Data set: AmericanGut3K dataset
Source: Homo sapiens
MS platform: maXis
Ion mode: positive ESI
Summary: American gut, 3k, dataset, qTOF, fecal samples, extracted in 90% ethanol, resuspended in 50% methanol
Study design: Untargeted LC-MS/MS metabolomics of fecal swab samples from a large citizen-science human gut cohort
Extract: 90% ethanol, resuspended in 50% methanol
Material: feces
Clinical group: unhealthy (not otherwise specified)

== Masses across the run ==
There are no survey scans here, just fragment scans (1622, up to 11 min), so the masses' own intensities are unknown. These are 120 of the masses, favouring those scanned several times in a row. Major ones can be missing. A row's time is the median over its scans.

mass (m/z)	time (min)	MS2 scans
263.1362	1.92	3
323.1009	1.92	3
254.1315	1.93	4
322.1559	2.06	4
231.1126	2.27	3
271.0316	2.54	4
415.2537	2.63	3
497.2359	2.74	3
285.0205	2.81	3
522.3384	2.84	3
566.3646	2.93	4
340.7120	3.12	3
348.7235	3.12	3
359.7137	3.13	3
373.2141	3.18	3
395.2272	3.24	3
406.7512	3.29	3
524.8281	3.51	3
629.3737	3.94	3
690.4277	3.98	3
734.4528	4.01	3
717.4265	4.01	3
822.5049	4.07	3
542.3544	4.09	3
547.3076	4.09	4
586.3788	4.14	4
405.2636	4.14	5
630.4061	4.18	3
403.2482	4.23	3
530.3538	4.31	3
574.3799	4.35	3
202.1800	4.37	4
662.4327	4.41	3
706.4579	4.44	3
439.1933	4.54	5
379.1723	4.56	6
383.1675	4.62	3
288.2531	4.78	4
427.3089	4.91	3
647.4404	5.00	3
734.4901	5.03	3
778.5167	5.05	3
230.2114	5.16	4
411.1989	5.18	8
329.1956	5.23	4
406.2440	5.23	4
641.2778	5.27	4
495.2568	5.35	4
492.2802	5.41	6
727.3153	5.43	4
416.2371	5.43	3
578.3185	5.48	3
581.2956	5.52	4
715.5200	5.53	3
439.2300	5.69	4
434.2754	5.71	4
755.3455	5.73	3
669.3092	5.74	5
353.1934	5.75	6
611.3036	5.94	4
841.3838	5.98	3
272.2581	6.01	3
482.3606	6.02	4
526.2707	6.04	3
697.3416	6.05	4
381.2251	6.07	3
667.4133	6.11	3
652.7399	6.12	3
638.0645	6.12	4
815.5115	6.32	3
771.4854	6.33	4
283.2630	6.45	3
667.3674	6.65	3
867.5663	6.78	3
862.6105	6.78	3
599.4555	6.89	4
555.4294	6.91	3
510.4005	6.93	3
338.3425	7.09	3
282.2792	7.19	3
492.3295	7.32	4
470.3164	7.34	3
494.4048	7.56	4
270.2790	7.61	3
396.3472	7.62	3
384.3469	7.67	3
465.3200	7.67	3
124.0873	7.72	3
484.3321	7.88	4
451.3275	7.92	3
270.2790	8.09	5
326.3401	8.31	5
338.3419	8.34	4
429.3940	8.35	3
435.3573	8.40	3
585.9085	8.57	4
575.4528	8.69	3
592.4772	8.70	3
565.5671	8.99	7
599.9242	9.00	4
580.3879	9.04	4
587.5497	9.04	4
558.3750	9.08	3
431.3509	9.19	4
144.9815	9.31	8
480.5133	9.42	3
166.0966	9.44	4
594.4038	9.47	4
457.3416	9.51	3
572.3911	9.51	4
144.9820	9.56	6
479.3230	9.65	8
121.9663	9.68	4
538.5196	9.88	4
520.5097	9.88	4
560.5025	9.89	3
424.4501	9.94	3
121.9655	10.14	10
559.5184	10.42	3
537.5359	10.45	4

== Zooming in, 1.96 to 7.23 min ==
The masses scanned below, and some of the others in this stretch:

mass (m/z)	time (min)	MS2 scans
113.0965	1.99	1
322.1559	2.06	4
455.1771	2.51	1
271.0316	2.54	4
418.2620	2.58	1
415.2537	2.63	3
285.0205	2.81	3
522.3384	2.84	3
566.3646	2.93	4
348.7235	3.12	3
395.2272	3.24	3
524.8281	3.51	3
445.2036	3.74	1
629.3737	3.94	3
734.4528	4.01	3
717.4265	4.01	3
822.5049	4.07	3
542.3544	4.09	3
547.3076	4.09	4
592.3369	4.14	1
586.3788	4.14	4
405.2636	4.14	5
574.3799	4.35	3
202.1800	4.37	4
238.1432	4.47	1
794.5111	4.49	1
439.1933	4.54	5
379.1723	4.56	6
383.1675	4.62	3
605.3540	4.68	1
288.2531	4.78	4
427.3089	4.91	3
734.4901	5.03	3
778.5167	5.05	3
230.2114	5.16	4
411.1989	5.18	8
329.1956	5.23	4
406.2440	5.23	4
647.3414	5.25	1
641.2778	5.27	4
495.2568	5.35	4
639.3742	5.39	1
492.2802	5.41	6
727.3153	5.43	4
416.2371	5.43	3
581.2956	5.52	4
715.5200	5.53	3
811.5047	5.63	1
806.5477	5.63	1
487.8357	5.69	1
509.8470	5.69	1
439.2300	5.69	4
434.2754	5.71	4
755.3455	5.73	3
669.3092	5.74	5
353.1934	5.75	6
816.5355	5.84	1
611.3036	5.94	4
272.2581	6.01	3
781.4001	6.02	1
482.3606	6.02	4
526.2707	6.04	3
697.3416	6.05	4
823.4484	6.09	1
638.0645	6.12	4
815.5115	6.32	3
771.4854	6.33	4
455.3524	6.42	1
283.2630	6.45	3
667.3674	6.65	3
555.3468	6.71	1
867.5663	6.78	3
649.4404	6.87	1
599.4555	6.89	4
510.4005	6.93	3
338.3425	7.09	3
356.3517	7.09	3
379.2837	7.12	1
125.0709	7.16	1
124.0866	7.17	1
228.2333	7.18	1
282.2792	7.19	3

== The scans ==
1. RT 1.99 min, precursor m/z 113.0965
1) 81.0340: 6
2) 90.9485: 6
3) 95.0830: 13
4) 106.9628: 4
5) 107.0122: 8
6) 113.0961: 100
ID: Best ion formula, uncertain: C7H13O+.

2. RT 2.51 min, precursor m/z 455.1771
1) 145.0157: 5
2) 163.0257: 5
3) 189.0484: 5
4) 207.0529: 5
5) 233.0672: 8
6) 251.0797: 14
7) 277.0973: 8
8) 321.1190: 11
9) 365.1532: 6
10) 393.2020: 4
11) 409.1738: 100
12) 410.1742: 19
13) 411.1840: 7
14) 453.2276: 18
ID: Reads as metal adduct ion. Confidence 0.56.

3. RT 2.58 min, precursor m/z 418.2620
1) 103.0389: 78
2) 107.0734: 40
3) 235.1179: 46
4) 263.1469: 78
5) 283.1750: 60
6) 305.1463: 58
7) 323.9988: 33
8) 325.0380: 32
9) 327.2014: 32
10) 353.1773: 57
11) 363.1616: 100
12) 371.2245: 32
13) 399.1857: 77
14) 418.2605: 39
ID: Fragments with one fitting formula: 103.0389 C4H7O3+.

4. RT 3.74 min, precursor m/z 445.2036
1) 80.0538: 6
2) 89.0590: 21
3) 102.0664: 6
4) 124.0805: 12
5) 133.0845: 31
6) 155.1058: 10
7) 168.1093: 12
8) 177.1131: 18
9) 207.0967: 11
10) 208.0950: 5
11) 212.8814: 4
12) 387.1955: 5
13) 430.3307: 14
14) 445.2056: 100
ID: Fragments with one fitting formula: 89.0590 C4H9O2+. Commonly read as 89.0590 (polyethylene glycol unit), though other structures fit.

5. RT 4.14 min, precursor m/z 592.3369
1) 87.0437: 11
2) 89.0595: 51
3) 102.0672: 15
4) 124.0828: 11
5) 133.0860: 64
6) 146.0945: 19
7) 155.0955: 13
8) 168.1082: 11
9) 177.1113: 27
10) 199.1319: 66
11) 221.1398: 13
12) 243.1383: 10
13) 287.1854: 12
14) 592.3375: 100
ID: Best ion formula, uncertain: C28H50NO12+. This scan alone may not settle the call. Confidence 0.70.
Peaks: 87.0437 = C4H7O2+ | 89.0595 = C4H9O2+ | 199.1319 = C11H19O3+ | 221.1398 = C13H19NO2+• | 243.1383 = C16H19O2+ | 287.1854 = C15H27O5+ | 592.3375 = C28H50NO12+ (precursor)

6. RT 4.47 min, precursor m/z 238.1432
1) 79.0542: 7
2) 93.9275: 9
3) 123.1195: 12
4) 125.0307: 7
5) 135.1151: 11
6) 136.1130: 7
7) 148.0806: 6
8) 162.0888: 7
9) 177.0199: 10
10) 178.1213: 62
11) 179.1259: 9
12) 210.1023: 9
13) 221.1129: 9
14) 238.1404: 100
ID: Mass differences fit C2H4O2 to 178.1213. Fragments with one fitting formula: 79.0542 C6H7+. Tentative formulas, best first: C13H20NO3+, score 0.26.

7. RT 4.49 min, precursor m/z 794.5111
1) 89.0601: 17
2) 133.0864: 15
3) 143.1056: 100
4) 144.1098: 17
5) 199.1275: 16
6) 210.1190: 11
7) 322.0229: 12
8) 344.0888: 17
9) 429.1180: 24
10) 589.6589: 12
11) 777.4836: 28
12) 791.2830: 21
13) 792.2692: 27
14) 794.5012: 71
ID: Mass differences fit NH3 to 777.4836. Fragments with one fitting formula: 89.0601 C4H9O2+. Commonly read as 89.0601 (polyethylene glycol unit), though other structures fit.

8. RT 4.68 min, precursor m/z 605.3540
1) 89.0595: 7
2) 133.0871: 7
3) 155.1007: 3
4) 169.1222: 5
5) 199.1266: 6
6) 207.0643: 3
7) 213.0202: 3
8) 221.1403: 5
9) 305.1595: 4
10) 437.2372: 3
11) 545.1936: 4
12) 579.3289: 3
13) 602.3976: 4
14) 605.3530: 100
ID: Best ion formula, uncertain: C30H53O12+.

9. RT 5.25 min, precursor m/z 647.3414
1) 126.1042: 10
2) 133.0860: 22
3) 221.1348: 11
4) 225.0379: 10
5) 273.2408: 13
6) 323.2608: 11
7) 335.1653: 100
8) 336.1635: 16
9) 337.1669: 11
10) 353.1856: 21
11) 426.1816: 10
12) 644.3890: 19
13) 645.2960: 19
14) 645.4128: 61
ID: Best ion formula, uncertain: C35H51O11+. This scan alone may not settle the call.

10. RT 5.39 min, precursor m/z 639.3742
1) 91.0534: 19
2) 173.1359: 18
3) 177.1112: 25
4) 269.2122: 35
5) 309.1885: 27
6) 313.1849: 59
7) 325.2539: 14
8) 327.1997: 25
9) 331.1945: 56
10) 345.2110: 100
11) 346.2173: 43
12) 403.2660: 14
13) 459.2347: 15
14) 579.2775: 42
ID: Fragments with one fitting formula: 91.0534 C7H7+. Commonly read as 91.0534 (benzyl or tropylium), though other structures fit.

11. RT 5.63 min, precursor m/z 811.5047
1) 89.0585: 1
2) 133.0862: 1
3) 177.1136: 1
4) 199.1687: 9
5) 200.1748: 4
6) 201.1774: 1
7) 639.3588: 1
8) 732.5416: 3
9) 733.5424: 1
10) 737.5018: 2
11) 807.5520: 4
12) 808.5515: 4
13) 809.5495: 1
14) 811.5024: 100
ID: [M+Na]+ of C38H76O16; best candidate, uncertain: CCCCCCCCCC(=O)OCCOCCOCCOCCOCCOCCOCCOCCOCCOCCOCCOCCOCCOCCO.

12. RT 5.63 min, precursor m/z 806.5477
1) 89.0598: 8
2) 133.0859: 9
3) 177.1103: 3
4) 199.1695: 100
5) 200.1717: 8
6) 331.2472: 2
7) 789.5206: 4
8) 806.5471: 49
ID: Elutes with scan 11, and the two masses fit one molecule, C38H76O16, as [M+Na]+ there and [M+NH4]+ here. Likely CCCCCCCCCC(=O)OCCOCCOCCOCCOCCOCCOCCOCCOCCOCCOCCOCCOCCOCCO (C38H76O16, [M+NH4]+). Confidence 0.72.
Peaks: 89.0598 = C4H9O2+ (piece *CCOCCO) | 199.1695 = C12H23O2+ (piece *CCOC(=O)CCCCCCCCC) | 806.5471 = C38H80NO16+ (precursor)
Chance of each structure for C38H76O16 [M+NH4]+: CCCCCCCCCC(=O)OCCOCCOCCOCCOCCOCCOCCOCCOCCOCCOCCOCCOCCOCCO, p=0.72 | not listed, p=0.28

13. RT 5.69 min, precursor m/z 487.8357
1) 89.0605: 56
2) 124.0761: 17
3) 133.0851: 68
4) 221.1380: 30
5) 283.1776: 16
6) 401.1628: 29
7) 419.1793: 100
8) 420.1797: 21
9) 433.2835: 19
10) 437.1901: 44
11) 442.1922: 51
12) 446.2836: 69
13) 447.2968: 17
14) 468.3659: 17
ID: Fragments with one fitting formula: 124.0761 C7H10NO+, 89.0605 C4H9O2+. Commonly read as 89.0605 (polyethylene glycol unit), though other structures fit.

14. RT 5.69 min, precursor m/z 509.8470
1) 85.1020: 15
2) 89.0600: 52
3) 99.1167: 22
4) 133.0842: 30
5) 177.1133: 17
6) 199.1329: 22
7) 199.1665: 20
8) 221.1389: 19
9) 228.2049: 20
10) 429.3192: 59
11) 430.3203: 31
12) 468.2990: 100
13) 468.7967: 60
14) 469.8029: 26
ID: Fragments with one fitting formula: 99.1167 C7H15+, 89.0600 C4H9O2+, 85.1020 C6H13+. Commonly read as 89.0600 (polyethylene glycol unit), though other structures fit.

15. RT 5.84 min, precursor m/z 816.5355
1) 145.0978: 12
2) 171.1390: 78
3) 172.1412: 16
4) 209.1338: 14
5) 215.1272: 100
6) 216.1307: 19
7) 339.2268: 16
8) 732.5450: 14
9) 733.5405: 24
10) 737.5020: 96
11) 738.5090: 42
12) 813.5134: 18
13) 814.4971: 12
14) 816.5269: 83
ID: Best ion formula, uncertain: C39H78NO16+. This scan alone may not settle the call.

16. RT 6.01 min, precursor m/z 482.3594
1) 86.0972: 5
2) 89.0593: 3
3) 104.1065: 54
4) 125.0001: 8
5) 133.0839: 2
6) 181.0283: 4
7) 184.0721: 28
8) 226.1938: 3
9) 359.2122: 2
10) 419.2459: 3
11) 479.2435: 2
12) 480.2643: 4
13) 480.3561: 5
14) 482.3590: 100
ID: Probably LPC O-16:0, C24H52NO6P, as [M+H]+. This scan alone may not settle the call. Confidence 0.84.
Peaks: 86.0972 = C5H12N+ | 104.1065 = C5H14NO+ | 125.0001 = C2H6O4P+ | 184.0721 = C5H15NO4P+ | 482.3590 = C24H53NO6P+ (precursor)

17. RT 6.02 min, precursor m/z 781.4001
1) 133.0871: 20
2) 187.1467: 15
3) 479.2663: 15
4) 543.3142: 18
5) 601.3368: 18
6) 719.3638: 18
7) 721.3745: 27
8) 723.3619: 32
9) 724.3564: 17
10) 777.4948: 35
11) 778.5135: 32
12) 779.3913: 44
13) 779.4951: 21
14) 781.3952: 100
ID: Mass differences fit C2H4O2 to 721.3745, C6H12O6 to 601.3368.

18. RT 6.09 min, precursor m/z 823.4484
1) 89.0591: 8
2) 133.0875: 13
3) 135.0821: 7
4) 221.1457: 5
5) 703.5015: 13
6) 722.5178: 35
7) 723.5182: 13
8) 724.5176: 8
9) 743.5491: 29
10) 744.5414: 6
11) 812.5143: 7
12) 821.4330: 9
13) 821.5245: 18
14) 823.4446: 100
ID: Fragments with one fitting formula: 89.0591 C4H9O2+. Commonly read as 89.0591 (polyethylene glycol unit), though other structures fit.

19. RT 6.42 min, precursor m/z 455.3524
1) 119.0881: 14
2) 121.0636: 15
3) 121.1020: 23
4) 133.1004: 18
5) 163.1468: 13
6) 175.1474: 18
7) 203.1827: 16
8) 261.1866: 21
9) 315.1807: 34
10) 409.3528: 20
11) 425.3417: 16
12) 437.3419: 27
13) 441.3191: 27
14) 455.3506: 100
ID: Ion formula C30H47O3+; adduct and structure open.

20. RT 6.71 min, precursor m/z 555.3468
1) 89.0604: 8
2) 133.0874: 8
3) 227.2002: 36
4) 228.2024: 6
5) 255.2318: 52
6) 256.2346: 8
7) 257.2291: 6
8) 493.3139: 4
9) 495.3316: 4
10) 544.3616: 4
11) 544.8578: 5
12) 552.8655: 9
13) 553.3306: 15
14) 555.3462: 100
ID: Fragments with one fitting formula: 89.0604 C4H9O2+. Commonly read as 89.0604 (polyethylene glycol unit), though other structures fit.

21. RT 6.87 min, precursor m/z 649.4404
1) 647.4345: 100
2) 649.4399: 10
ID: Best ion formula, uncertain: C34H67KNaO7+. Another ion of the same compound would help confirm this. Much of the strong signal is not assigned to this ion.

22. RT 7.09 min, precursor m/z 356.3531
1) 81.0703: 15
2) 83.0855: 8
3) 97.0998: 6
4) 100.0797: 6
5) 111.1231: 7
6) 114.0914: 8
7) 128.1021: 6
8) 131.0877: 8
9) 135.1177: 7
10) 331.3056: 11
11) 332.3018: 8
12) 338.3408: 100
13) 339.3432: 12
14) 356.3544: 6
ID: C22H46NO2+; most likely C22H45NO2 as [M+H]+. No structure assigned. Confidence 0.78.
Peaks: 81.0703 = C6H9+ | 83.0855 = C6H11+ | 114.0914 = C6H12NO+ | 338.3408 = C22H44NO+ (H2O lost) | 356.3544 = C22H46NO2+ (precursor)

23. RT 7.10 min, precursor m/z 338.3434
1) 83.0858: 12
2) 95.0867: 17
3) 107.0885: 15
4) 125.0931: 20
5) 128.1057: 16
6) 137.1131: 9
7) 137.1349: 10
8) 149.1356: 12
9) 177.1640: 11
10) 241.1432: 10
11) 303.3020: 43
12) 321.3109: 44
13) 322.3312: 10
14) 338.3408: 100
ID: Best ion formula, uncertain: C22H44NO+.

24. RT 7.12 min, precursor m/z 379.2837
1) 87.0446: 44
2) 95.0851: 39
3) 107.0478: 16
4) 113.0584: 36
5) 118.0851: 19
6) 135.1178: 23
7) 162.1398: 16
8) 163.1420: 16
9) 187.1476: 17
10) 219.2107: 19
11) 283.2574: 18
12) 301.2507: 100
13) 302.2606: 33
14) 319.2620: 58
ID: Best ion formula, uncertain: C23H39O4+. Confidence 0.83.
Peaks: 87.0446 = C4H7O2+ | 95.0851 = C7H11+ | 113.0584 = C6H9O2+ | 162.1398 = C12H18+• | 187.1476 = C14H19+ | 219.2107 = C16H27+ | 301.2507 = C21H33O+ (C2H6O3 lost) | 302.2606 = C21H34O+• | 319.2620 = C21H35O2+ (C2H4O2 lost)

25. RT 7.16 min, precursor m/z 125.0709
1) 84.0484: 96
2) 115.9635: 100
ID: Ion formula C6H9N2O+; adduct and structure open. This scan alone may not settle the call.

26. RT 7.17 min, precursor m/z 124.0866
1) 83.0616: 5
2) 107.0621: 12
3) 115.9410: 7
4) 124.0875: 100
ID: Ion formula C6H10N3+; adduct and structure open. This scan alone may not settle the call.

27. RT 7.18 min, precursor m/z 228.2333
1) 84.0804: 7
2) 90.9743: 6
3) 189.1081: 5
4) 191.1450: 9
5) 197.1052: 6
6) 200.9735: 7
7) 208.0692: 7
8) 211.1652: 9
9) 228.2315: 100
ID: Best ion formula, uncertain: C14H30NO+. This scan alone may not settle the call.

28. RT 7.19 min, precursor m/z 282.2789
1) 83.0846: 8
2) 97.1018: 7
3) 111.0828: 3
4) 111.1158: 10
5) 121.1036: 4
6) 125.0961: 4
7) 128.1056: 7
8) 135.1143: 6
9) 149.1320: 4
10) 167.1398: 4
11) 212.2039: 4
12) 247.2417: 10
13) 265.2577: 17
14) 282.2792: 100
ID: Ion formula C18H36NO+; adduct and structure open.

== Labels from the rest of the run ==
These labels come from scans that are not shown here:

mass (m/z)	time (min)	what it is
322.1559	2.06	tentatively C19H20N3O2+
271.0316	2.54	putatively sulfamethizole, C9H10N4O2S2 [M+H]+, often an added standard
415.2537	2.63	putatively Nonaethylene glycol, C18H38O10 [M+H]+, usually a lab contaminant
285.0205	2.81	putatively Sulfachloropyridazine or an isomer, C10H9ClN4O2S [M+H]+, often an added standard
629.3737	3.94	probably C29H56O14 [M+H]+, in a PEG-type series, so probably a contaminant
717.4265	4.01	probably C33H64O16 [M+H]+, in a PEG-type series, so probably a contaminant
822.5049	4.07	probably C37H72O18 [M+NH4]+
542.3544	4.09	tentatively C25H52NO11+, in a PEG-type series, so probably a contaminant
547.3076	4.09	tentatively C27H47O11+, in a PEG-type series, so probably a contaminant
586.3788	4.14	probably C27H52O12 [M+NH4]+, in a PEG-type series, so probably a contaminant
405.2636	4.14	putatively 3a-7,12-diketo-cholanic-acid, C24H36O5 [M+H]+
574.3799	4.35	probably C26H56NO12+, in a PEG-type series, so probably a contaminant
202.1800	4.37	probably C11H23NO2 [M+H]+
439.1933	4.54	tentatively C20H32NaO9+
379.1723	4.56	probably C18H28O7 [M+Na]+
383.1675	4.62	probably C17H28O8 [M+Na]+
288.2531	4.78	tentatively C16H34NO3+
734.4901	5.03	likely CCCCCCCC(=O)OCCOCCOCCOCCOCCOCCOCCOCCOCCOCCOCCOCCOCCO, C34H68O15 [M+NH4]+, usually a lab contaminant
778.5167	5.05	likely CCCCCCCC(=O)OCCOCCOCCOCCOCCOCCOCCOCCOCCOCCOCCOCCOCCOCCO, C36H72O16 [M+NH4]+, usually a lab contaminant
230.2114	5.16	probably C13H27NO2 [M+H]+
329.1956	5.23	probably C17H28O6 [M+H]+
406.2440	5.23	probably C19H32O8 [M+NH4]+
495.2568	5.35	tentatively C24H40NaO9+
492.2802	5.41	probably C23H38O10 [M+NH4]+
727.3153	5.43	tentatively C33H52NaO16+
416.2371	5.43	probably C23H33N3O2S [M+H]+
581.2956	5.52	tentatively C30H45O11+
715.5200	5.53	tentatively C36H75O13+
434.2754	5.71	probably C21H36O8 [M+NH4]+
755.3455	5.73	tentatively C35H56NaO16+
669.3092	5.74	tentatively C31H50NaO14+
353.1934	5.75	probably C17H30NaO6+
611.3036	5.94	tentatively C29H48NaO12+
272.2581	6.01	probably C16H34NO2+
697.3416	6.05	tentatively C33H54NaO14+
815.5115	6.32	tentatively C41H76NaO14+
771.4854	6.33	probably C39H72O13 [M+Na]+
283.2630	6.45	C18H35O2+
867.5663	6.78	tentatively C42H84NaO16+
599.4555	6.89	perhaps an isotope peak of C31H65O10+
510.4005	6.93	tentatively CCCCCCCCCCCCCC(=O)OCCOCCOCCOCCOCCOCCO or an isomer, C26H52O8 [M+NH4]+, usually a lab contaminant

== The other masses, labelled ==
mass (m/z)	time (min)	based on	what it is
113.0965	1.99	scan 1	tentatively C7H13O+
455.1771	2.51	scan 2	probably a metal adduct ion
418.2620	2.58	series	probably an ethoxylated polymer, one of a series with steps of C2H4O
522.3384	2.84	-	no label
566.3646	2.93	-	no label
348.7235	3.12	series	probably an ethoxylated polymer, one of a series with steps of C2H4O
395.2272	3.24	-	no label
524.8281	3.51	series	probably an ethoxylated polymer, one of a series with steps of C2H4O
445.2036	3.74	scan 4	no label
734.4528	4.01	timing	probably [M+NH4]+ of the molecule that gives 717.4265 (C33H64O16), in a PEG-type series, so probably a contaminant
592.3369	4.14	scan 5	tentatively C28H50NO12+
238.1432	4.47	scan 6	no label
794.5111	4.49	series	probably an ethoxylated polymer, one of a series with steps of C2H4O
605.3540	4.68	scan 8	tentatively C30H53O12+
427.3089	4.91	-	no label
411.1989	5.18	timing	probably [M+Na]+ of the molecule that gives 406.2440 (C19H32O8)
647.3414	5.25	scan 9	tentatively C35H51O11+
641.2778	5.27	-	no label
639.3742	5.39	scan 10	no label
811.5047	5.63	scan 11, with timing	probably [M+Na]+ of the molecule that gives 806.5477 (C38H76O16), usually a lab contaminant
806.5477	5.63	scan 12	likely CCCCCCCCCC(=O)OCCOCCOCCOCCOCCOCCOCCOCCOCCOCCOCCOCCOCCOCCO, C38H76O16 [M+NH4]+, usually a lab contaminant
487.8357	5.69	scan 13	no label
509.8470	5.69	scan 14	no label
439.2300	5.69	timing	probably [M+Na]+ of the molecule that gives 434.2754 (C21H36O8)
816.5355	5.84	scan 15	tentatively C39H78NO16+
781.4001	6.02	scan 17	no label
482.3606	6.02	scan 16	likely LPC O-16:0, C24H52NO6P [M+H]+
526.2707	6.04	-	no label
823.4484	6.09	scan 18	no label
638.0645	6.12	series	probably an ethoxylated polymer, one of a series with steps of C2H4O
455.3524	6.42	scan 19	probably C30H47O3+
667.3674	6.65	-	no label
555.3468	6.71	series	probably an ethoxylated polymer, one of a series with steps of C2H4O
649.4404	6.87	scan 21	tentatively C34H67KNaO7+ (the spectrum may be mixed)
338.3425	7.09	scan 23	tentatively C22H44NO+
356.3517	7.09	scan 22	probably C22H45NO2 [M+H]+
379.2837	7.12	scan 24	tentatively C23H39O4+
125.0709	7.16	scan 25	probably C6H9N2O+
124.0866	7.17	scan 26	probably C6H10N3+
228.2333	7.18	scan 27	tentatively C14H30NO+
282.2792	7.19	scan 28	probably C18H36NO+

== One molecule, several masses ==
- At 4.01 min, 2 masses probably come from one molecule, C33H64O16, in a PEG-type series, so probably a contaminant: 717.4265 [M+H]+ and 734.4528 [M+NH4]+.
- At 5.23 min, 2 masses probably come from one molecule, C19H32O8: 406.2440 [M+NH4]+ and 411.1989 [M+Na]+.
- At 5.63 min, 2 masses probably come from one molecule, likely CCCCCCCCCC(=O)OCCOCCOCCOCCOCCOCCOCCOCCOCCOCCOCCOCCOCCOCCO (C38H76O16), usually a lab contaminant: 806.5477 [M+NH4]+ and 811.5047 [M+Na]+.
- At 5.71 min, 2 masses probably come from one molecule, C21H36O8: 434.2754 [M+NH4]+ and 439.2300 [M+Na]+.